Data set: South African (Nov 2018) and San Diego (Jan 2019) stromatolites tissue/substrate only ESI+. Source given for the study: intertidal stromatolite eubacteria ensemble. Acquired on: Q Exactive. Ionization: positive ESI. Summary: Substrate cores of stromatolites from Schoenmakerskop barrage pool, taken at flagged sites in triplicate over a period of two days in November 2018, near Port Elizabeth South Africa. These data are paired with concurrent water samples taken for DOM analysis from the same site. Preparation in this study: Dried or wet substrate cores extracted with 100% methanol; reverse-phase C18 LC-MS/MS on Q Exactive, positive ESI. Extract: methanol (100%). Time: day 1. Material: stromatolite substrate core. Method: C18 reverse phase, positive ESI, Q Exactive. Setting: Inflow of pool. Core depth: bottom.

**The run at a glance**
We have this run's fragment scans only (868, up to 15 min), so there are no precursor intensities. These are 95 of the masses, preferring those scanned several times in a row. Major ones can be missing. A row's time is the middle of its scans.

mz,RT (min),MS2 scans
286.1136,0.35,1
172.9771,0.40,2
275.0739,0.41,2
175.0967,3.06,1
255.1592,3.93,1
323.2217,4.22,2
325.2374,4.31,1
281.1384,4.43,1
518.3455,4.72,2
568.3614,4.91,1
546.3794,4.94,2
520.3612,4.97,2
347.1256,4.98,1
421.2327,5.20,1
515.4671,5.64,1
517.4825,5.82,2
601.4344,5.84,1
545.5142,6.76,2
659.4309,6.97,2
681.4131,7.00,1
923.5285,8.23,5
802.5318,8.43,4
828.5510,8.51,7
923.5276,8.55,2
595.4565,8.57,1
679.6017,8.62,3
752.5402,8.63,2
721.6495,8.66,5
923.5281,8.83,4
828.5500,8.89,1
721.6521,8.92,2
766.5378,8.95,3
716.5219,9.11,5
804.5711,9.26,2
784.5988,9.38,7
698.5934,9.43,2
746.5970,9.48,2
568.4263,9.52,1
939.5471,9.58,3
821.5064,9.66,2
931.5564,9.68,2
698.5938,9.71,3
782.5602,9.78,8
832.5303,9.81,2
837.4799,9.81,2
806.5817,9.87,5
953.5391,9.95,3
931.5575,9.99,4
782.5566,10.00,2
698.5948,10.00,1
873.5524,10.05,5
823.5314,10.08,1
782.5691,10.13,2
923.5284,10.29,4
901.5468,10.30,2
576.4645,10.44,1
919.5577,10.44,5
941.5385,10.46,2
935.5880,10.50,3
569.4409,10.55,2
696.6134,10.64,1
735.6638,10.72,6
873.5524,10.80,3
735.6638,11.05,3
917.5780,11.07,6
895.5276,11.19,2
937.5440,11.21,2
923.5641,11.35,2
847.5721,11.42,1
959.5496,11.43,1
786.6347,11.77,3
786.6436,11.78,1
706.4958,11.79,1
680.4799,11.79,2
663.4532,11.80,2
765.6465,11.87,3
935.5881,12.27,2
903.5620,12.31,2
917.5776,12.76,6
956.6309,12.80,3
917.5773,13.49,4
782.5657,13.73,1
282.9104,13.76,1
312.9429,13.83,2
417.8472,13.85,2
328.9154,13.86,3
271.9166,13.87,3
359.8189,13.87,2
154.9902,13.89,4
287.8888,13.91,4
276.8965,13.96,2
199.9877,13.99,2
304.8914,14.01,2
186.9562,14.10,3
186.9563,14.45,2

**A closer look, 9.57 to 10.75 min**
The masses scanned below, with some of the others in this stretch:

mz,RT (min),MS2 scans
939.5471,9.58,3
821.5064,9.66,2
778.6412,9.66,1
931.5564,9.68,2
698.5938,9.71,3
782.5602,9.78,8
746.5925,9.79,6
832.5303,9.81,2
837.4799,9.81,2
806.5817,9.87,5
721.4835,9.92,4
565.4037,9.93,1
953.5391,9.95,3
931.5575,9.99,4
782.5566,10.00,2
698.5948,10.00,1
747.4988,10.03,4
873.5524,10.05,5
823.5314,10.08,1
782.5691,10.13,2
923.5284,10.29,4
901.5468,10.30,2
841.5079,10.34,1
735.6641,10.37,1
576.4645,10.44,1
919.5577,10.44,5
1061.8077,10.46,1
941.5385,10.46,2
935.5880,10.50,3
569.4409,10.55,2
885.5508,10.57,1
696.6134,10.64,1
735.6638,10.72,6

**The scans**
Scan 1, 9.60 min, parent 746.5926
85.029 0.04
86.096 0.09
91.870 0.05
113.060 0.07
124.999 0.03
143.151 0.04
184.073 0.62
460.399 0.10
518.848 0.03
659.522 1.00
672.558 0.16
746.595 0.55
By mass alone: 113.060 C6H9O2+, 86.096 C5H12N+.

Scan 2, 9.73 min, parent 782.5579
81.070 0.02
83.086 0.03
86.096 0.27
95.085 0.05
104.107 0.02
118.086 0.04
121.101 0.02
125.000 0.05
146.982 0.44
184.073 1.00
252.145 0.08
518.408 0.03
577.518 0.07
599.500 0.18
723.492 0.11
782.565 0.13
By mass alone: 95.085 C7H11+, 86.096 C5H12N+.

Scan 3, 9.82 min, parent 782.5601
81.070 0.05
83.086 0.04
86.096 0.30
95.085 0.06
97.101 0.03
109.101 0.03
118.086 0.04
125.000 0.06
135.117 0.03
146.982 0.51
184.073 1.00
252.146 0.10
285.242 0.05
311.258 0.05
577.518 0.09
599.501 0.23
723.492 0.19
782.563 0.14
By mass alone: 95.085 C7H11+, 86.096 C5H12N+.

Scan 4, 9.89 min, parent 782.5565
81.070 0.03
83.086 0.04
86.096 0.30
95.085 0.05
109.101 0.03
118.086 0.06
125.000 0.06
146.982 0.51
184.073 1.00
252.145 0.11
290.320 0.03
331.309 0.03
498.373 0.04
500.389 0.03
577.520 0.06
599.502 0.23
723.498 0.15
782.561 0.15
By mass alone: 118.086 C5H12NO2+, 86.096 C5H12N+.

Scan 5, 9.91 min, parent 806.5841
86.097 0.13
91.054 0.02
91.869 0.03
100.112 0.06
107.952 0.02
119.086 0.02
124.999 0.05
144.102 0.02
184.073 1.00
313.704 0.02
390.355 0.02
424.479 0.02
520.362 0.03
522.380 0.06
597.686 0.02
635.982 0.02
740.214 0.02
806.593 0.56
By mass alone: 100.112 C6H14N+, 86.097 C5H12N+.

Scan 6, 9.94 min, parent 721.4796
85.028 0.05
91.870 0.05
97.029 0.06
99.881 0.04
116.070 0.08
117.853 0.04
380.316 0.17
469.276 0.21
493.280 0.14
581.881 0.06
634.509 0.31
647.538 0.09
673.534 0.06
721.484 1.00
By mass alone: 116.070 C5H10NO2+, 97.029 C5H5O2+, 85.028 C4H5O2+.

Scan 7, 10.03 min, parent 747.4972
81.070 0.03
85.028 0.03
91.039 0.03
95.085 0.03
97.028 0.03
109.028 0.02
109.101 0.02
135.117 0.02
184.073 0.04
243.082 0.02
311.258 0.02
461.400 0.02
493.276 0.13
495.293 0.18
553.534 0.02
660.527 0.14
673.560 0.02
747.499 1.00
By mass alone: 135.117 C10H15+, 109.101 C8H13+, 109.028 C6H5O2+, 97.028 C5H5O2+, 95.085 C7H11+, 91.039 C3H7O3+, 85.028 C4H5O2+, 81.070 C6H9+.

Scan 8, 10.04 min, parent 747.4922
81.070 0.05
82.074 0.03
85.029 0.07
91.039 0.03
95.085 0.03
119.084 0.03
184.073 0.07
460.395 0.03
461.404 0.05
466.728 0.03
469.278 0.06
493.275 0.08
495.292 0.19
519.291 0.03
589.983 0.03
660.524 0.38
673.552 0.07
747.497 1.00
By mass alone: 95.085 C7H11+, 91.039 C3H7O3+, 85.029 C4H5O2+, 81.070 C6H9+.

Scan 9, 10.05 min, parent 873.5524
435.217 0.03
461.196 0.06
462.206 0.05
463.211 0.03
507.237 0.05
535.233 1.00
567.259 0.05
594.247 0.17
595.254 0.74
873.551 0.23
C54H73N4O6+; most likely C54H72N4O6 as [M+H]+. No structure assigned. Likely class: Tetrapyrroles and derivatives.
Assigned peaks: 462.206 = C31H28NO3+; 507.237 = C31H31N4O3+; 535.233 = C32H31N4O4+; 567.259 = C33H35N4O5+; 594.247 = C34H34N4O6+•; 595.254 = C34H35N4O6+; 873.551 = C54H73N4O6+ (precursor)

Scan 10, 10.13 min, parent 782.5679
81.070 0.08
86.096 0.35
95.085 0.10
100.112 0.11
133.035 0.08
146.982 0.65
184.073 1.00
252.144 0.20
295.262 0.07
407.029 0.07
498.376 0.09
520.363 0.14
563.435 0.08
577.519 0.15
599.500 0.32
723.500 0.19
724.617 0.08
Ion formula probably C42H82NNaO8P+.
Assigned peaks: 81.070 = C6H9+; 86.096 = C5H12N+; 95.085 = C7H11+; 100.112 = C6H14N+; 146.982 = C2H5NaO4P+; 295.262 = C19H35O2+; 599.500 = C37H68NaO4+ (C5H14NO4P lost)

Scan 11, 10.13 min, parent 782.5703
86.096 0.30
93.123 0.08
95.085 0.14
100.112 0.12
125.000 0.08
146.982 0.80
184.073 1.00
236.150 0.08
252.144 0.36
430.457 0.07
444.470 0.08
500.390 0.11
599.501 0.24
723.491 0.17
Ion formula probably C42H82NNaO8P+.
Assigned peaks: 86.096 = C5H12N+; 95.085 = C7H11+; 100.112 = C6H14N+; 146.982 = C2H5NaO4P+; 723.491 = C39H73NaO8P+ (C3H9N lost)

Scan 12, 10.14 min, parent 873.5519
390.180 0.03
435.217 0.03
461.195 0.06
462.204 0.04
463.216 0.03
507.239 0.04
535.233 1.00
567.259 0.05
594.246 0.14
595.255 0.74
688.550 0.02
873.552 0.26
C54H73N4O6+; most likely C54H72N4O6 as [M+H]+. No structure assigned. Likely class: Tetrapyrroles and derivatives.
Assigned peaks: 461.195 = C28H29O6+; 535.233 = C32H31N4O4+; 567.259 = C33H35N4O5+; 594.246 = C34H34N4O6+•; 595.255 = C34H35N4O6+; 873.552 = C54H73N4O6+ (precursor)

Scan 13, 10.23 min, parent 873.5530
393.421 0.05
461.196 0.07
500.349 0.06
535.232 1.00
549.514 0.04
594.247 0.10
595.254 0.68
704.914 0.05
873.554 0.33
C54H73N4O6+; most likely C54H72N4O6 as [M+H]+. No structure assigned. Likely class: Tetrapyrroles and derivatives.
Assigned peaks: 393.421 = C26H53N2+; 500.349 = C29H46N3O4+; 535.232 = C32H31N4O4+; 549.514 = C38H65N2+; 595.254 = C34H35N4O6+; 873.554 = C54H73N4O6+ (precursor)

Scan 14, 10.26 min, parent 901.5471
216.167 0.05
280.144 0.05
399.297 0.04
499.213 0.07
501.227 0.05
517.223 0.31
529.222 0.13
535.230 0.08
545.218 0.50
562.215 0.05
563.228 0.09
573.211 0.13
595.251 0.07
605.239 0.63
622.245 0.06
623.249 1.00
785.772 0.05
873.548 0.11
Ion formula probably C55H73N4O7+.
Candidates for C55H72N4O7 [M+H]+, with the chance of each: C=Cc1c(C)c2cc3nc(c4c5[nH]c(cc6nc(cc1[nH]2)C(C=O)=C6CC)c(C)c5C(=O)C4(O)C(=O)OC)C(CCC(=O)OCC=C(C)CCCC(C)CCCC(C)CCCC(C)C)C3C, p=0.43; not listed, p=0.57
Assigned peaks: 280.144 = C17H18N3O+; 545.218 = C33H29N4O4+; 563.228 = C33H31N4O5+; 605.239 = C35H33N4O6+; 623.249 = C35H35N4O7+

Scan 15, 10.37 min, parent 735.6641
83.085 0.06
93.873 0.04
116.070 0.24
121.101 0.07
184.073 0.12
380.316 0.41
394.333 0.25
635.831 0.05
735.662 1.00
By mass alone: 121.101 C9H13+, 116.070 C5H10NO2+, 83.085 C6H11+.

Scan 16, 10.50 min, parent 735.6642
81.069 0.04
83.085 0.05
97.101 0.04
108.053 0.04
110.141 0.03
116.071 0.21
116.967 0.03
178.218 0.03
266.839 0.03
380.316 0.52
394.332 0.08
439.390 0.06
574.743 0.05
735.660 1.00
By mass alone: 116.071 C5H10NO2+, 97.101 C7H13+, 83.085 C6H11+, 81.069 C6H9+.

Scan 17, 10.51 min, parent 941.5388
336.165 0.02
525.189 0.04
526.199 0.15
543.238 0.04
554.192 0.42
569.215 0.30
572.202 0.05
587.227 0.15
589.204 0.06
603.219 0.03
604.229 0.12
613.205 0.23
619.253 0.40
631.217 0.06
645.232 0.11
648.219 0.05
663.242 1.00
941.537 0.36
C55H74N4NaO8+; most likely C55H74N4O8 as [M+Na]+. No structure assigned. Likely class: Tetrapyrroles and derivatives. Another ion of the same compound would help confirm this.
Assigned peaks: 589.204 = C32H30N4NaO6+; 604.229 = C35H35NNaO7+; 613.205 = C34H30N4NaO6+; 631.217 = C34H32N4NaO7+; 645.232 = C35H34N4NaO7+; 941.537 = C55H74N4NaO8+ (precursor)

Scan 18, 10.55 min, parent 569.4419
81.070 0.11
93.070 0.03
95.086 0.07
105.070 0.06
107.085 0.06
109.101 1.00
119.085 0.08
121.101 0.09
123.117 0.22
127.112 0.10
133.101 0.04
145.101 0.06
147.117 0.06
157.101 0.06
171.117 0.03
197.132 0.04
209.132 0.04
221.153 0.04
Tentative formulas, best first: C33H61O7+, score 0.80. If right, neutral C33H60O7, [M+H]+. Under C33H61O7+: fragments: 221.153 C14H21O2+, 209.132 C16H17+, 157.101 C12H13+, 147.117 C11H15+, 145.101 C11H13+, 127.112 C8H15O+, 123.117 C9H15+, 121.101 C9H13+, 119.085 C9H11+, 109.101 C8H13+, 107.085 C8H11+, 105.070 C8H9+, 95.086 C7H11+, 81.070 C6H9+.

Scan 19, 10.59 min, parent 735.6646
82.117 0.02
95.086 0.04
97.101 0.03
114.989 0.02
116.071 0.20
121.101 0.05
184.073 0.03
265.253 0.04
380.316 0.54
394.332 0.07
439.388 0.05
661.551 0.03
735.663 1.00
By mass alone: 121.101 C9H13+, 116.071 C5H10NO2+, 97.101 C7H13+, 95.086 C7H11+.

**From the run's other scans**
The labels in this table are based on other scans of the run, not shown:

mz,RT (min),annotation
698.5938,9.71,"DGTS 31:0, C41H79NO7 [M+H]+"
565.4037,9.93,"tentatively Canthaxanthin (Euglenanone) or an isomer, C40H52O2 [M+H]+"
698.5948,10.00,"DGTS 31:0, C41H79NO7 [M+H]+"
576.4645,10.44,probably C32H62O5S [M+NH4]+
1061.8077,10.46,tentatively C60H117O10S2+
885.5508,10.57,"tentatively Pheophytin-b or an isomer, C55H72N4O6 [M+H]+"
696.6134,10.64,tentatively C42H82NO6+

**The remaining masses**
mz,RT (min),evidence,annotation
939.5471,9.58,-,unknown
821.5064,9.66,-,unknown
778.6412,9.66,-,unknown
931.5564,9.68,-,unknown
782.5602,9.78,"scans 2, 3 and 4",unknown
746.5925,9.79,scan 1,unknown
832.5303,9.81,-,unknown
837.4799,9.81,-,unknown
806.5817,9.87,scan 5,unknown
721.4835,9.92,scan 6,unknown
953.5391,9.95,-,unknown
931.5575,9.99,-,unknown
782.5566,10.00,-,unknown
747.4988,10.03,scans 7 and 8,unknown
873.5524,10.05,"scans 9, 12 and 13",probably C54H72N4O6 [M+H]+
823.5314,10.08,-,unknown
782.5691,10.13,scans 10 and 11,tentatively C42H82NNaO8P+
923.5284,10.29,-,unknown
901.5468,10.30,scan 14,tentatively C55H73N4O7+
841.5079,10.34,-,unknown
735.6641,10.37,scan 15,unknown
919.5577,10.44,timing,probably [M+H]+ of the molecule that gives 941.5385 (C55H74N4O8)
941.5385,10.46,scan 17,probably C55H74N4O8 [M+Na]+
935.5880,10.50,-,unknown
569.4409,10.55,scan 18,unknown
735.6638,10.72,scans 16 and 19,unknown

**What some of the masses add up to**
- At 10.46 min, 2 masses probably come from one molecule, C55H74N4O8: 941.5385 [M+Na]+ and 919.5577 [M+H]+.